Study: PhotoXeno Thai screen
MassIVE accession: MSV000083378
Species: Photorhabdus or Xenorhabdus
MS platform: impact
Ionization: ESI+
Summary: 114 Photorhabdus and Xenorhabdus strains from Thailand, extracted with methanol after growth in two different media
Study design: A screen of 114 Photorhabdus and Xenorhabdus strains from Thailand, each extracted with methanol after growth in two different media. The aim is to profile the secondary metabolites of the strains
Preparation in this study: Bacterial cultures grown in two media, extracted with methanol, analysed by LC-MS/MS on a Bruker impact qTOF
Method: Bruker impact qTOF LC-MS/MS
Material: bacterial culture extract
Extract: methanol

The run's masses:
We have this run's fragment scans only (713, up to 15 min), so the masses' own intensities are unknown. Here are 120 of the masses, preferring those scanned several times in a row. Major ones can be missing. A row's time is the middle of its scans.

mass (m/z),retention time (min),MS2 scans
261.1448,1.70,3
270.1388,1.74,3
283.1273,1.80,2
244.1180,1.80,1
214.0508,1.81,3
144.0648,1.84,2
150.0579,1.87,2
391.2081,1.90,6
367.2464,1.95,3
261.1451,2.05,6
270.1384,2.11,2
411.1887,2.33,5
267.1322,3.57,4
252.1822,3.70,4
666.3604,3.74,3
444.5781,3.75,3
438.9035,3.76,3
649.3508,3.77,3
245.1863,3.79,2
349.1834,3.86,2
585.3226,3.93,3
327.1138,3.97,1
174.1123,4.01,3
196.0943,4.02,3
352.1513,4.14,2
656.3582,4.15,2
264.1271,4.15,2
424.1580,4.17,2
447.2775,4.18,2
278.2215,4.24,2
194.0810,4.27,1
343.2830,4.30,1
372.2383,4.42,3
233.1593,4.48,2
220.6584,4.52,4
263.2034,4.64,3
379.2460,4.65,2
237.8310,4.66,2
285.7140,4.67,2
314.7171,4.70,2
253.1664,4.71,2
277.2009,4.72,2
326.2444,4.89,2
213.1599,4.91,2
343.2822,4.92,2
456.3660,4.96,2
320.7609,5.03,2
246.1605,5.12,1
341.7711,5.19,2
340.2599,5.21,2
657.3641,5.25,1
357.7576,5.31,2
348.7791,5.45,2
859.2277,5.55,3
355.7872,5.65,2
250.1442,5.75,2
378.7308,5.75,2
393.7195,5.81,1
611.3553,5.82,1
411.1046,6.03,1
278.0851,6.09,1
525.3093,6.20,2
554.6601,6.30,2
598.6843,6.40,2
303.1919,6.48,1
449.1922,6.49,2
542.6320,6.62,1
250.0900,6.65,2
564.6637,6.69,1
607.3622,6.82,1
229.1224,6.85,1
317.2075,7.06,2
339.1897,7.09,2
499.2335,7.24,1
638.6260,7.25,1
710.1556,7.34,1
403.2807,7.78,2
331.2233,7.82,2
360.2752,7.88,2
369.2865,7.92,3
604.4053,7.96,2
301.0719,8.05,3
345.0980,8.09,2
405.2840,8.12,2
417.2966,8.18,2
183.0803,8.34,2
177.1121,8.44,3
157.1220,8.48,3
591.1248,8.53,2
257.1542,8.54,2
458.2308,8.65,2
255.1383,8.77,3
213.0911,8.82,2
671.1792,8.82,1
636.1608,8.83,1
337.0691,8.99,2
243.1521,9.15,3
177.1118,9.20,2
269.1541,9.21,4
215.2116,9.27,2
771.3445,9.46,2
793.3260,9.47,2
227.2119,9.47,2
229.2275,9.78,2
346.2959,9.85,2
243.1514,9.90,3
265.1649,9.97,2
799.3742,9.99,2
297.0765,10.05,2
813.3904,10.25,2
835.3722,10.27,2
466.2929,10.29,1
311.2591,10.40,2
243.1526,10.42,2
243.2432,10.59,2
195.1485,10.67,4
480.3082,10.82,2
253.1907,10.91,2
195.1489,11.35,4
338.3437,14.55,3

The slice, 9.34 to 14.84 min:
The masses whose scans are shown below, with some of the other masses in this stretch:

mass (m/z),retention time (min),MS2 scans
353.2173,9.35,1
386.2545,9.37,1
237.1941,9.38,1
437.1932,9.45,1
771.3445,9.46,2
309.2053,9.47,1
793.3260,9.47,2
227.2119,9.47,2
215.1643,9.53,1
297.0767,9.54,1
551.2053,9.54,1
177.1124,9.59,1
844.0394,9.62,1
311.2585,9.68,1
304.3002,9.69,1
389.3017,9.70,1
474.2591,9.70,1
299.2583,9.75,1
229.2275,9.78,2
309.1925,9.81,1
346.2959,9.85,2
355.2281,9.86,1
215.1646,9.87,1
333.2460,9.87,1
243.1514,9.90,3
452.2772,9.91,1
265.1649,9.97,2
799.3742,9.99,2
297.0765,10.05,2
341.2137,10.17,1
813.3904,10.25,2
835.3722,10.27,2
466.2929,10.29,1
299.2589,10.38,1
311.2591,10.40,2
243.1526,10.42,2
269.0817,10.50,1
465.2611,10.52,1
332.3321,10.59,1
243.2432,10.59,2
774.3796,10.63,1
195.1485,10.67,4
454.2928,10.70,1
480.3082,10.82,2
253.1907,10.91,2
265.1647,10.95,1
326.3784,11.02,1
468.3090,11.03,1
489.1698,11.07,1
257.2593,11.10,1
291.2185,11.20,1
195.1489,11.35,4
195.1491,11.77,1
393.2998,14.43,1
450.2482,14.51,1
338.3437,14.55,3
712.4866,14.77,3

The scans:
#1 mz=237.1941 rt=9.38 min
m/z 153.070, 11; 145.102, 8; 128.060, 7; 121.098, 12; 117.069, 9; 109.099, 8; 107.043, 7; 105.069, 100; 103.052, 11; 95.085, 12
Tentative formulas, best first: C14H25N2O+, score 0.38.

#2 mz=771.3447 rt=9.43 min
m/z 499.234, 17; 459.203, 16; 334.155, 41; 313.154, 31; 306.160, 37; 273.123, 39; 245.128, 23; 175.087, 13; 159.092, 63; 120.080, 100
C44H47N6O7+; most likely C44H46N6O7 as [M+H]+. No structure assigned.
Annotated peaks: 120.080 = C8H10N+; 159.092 = C10H11N2+; 175.087 = C10H11N2O+; 306.160 = C19H20N3O+
Ranked candidates for C44H46N6O7 [M+H]+: CC(=O)NC1C(=O)NC(Cc2ccccc2)C(=O)NC(Cc2c[nH]c3ccccc23)C(=O)NC(Cc2ccccc2)C(=O)NC(Cc2ccccc2)C(=O)OC1C (in silico): 0.13; other: 0.87

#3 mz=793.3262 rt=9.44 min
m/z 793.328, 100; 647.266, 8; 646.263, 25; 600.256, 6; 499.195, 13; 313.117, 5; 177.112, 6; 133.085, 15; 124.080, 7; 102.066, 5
Elutes with scan 2, and together they fit one molecule, C44H46N6O7, as [M+H]+ there and [M+Na]+ here. That would make the ion C44H46N6NaO7+.
Annotated peaks: 102.066 = C3H8N3O+; 793.328 = C44H46N6NaO7+ precursor

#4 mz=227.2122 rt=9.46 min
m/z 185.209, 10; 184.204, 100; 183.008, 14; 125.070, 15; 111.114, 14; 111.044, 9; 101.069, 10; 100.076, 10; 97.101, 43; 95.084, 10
Fragments with one fitting formula: 97.101 C7H13+. Tentative formulas, best first: C13H27N2O+, score 0.25.

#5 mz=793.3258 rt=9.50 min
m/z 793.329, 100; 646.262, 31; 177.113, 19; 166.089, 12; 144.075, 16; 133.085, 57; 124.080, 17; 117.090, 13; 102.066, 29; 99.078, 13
Elutes with scan 2, and the two masses fit one molecule, C44H46N6O7, as [M+H]+ there and [M+Na]+ here. That would make the ion C44H46N6NaO7+.
Annotated peaks: 102.066 = C3H8N3O+; 117.090 = C6H13O2+; 793.329 = C44H46N6NaO7+ precursor

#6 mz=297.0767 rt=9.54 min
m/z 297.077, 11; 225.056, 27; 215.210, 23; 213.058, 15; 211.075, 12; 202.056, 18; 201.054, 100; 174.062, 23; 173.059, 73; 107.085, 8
Losses from the precursor: C3H2O3 to 211.075.

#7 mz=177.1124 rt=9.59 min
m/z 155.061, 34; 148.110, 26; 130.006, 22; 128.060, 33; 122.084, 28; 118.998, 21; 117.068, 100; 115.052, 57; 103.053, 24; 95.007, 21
No confident match or formula.

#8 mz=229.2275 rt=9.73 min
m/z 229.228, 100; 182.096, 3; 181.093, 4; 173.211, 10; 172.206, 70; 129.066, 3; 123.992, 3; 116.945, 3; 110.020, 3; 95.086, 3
C13H29N2O+; most likely C13H28N2O as [M+H]+. No structure assigned. This scan alone may not settle the call.
Annotated peaks: 95.086 = C7H11+; 172.206 = C11H26N+ (C2H3NO lost); 229.228 = C13H29N2O+ precursor
Ranked candidates for C13H28N2O [M+H]+: 2-amino-N-undecylacetamide, CCCCCCCCCCCNC(=O)CN: 0.39; other: 0.61

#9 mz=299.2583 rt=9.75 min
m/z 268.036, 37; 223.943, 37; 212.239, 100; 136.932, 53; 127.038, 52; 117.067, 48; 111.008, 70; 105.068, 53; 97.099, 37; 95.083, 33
Ion formula probably C18H35O3+. This scan alone may not settle the call. Much of the strong signal is not assigned to this ion.

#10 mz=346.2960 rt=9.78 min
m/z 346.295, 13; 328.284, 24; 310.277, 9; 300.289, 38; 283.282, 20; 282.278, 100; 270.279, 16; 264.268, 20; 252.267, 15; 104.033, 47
Ion formula probably C19H40NO4+. This scan alone may not settle the call.
Annotated peaks: 104.033 = C3H6NO3+; 252.267 = C17H34N+ (C2H6O4 lost); 264.268 = C18H34N+; 270.279 = C17H36NO+ (C2H4O3 lost); 282.278 = C18H36NO+ (CH2O2 + H2O lost); 300.289 = C18H38NO2+ (CH2O2 lost); 328.284 = C19H38NO3+ (H2O lost); 346.295 = C19H40NO4+ precursor

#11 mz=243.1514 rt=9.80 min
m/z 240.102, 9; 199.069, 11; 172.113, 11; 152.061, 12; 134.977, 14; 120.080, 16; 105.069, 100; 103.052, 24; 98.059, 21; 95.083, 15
Tentative formulas, best first: C12H23N2OS+, score 0.33.

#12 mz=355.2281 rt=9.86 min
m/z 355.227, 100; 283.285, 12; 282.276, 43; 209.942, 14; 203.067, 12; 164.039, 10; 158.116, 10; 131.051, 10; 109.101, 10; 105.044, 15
Fragments with one fitting formula: 109.101 C8H13+.

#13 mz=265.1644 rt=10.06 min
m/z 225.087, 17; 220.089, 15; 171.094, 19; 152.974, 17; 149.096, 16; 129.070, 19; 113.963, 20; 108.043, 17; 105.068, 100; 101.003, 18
Tentative formulas, best first: C12H25O6+, score 0.10.

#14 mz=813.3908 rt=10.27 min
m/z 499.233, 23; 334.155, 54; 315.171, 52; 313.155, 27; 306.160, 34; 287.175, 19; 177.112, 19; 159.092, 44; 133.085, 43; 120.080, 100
Ion formula probably C47H53N6O7+.
Annotated peaks: 120.080 = C8H10N+; 159.092 = C10H11N2+; 306.160 = C19H20N3O+

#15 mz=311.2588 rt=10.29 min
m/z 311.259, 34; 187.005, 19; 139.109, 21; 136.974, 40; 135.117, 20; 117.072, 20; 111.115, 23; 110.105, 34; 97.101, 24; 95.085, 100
Ion formula probably C19H35O3+. This scan alone may not settle the call. Much of the strong signal is not assigned to this ion.

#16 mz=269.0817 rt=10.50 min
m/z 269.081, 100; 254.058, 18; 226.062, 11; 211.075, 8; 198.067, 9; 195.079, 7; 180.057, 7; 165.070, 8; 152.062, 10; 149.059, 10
C16H13O4+; most likely C16H12O4 as [M+H]+. No structure assigned.
Annotated peaks: 149.059 = C9H9O2+; 165.070 = C13H9+; 195.079 = C14H11O+ (C2H2O3 lost); 211.075 = C14H11O2+ (C2H2O2 lost); 269.081 = C16H13O4+ precursor

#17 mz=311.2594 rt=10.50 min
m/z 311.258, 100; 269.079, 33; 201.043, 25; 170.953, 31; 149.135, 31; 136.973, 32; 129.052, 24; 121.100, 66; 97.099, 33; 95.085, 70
Ion formula probably C19H35O3+. This scan alone may not settle the call. Much of the strong signal is not assigned to this ion.

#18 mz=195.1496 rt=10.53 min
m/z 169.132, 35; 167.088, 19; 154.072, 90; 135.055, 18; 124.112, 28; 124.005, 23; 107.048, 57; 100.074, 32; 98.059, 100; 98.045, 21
Fragments with one fitting formula: 124.112 C8H14N+.

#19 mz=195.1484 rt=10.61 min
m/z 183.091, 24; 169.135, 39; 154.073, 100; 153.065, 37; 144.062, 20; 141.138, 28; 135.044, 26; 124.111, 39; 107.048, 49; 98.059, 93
Fragments with one fitting formula: 141.138 C8H17N2+.

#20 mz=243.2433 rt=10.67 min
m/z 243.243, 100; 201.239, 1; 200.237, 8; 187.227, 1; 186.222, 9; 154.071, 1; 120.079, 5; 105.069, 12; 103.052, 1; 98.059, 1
Losses from the precursor: HNCO to 200.237. Tentative formulas, best first: C14H31N2O+, score 0.21.

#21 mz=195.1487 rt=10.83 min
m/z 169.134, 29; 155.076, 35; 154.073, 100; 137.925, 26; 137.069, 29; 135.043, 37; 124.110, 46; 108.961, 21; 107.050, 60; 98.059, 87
No confident match or formula.

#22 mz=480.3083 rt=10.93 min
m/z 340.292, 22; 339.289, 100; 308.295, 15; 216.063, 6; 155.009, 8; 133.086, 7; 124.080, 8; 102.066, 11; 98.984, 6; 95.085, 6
C23H46NO7P, [M+H]+: LPE 18:1 or an isomer (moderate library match).
Annotated peaks: 95.085 = C7H11+; 98.984 = H4O4P+; 155.009 = C3H8O5P+; 308.295 = C20H38NO+; 339.289 = C21H39O3+

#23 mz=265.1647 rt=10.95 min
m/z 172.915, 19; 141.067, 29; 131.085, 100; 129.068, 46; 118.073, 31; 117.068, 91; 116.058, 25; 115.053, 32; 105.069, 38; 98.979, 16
Tentative formulas, best first: C13H21N4O2+, score 0.22.

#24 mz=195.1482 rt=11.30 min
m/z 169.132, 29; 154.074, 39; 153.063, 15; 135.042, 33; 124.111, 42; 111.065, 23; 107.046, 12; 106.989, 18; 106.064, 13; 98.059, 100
Ion formula probably C11H19N2O+.
Annotated peaks: 98.059 = C5H8NO+ (C6H11N lost); 106.064 = C7H8N+ (C4H11NO lost); 124.111 = C8H14N+ (C3H5NO lost); 169.132 = C9H17N2O+ (C2H2 lost)

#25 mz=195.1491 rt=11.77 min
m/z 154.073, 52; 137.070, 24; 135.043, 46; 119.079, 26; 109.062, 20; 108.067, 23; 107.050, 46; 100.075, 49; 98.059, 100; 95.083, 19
No confident match or formula.

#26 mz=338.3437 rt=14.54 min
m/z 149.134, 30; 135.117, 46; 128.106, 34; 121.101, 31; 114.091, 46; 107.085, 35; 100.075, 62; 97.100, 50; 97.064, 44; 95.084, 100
C22H44NO+; most likely C22H43NO as [M+H]+. No structure assigned. Likely class: Fatty Acyls.
Annotated peaks: 95.084 = C7H11+; 97.064 = C6H9O+; 97.100 = C7H13+; 100.075 = C5H10NO+; 107.085 = C8H11+; 114.091 = C6H12NO+; 121.101 = C9H13+; 128.106 = C7H14NO+; 135.117 = C10H15+

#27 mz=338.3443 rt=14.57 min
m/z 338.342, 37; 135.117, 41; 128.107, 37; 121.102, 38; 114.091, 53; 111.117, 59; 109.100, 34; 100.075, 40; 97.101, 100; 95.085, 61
[M+H]+ of FA 22:1 amide, C22H43NO.
Annotated peaks: 95.085 = C7H11+; 97.101 = C7H13+; 100.075 = C5H10NO+; 109.100 = C8H13+; 111.117 = C8H15+; 114.091 = C6H12NO+; 121.102 = C9H13+; 128.107 = C7H14NO+; 135.117 = C10H15+; 338.342 = C22H44NO+ precursor

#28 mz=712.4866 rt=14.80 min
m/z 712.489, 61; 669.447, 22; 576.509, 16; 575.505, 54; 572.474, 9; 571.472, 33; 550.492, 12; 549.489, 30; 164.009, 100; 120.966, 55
C37H72NNaO8P+; most likely C37H72NO8P as [M+Na]+. No structure assigned. Likely class: Glycerophospholipids.
Annotated peaks: 120.966 = C2H2O4P+; 549.489 = C35H65O4+; 571.472 = C35H64NaO4+; 669.447 = C35H67NaO8P+ (C2H5N lost); 712.489 = C37H72NNaO8P+ precursor

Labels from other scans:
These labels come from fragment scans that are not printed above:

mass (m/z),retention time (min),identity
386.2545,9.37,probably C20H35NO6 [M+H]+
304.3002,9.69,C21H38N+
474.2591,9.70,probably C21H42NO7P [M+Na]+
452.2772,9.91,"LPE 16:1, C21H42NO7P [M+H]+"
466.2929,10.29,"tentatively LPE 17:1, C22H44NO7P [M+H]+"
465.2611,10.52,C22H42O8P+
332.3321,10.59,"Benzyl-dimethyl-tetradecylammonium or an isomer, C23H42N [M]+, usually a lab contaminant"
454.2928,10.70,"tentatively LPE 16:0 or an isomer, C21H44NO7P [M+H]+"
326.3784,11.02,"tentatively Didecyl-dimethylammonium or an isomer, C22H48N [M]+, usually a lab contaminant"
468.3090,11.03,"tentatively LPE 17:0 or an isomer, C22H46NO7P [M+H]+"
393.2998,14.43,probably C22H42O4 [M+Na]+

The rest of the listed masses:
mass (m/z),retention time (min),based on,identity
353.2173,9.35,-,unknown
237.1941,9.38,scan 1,unknown
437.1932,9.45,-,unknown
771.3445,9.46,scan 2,probably C44H46N6O7 [M+H]+
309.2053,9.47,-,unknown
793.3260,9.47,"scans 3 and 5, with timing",probably [M+Na]+ of the molecule that gives 771.3445 (C44H46N6O7)
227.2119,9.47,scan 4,unknown
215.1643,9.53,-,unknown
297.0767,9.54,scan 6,unknown
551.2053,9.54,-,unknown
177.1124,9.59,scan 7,unknown
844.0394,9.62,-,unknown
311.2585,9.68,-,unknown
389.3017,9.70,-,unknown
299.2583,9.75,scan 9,tentatively C18H35O3+ (the spectrum may be mixed)
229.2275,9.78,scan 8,probably C13H28N2O [M+H]+
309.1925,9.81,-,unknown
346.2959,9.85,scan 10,tentatively C19H40NO4+
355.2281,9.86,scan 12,unknown
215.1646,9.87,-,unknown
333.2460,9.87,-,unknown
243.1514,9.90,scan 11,unknown
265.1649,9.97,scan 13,unknown
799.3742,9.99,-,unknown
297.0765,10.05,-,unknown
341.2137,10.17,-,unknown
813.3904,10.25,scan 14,tentatively C47H53N6O7+
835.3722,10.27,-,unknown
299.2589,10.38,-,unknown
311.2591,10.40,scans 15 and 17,tentatively C19H35O3+ (the spectrum may be mixed)
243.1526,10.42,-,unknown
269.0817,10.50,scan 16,probably C16H12O4 [M+H]+
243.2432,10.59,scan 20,unknown
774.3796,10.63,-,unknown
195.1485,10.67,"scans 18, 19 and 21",unknown
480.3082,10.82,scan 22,"tentatively LPE 18:1 or an isomer, C23H46NO7P [M+H]+"
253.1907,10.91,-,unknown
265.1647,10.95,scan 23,unknown
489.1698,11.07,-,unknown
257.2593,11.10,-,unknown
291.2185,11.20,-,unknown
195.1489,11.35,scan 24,tentatively C11H19N2O+
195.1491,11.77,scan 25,unknown
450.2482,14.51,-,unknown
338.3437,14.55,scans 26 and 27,"FA 22:1 amide, C22H43NO [M+H]+, usually a lab contaminant"
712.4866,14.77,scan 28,probably C37H72NO8P [M+Na]+

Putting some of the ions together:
- At 9.46 min, 2 masses probably come from one molecule, C44H46N6O7: 771.3445 [M+H]+ and 793.3260 [M+Na]+.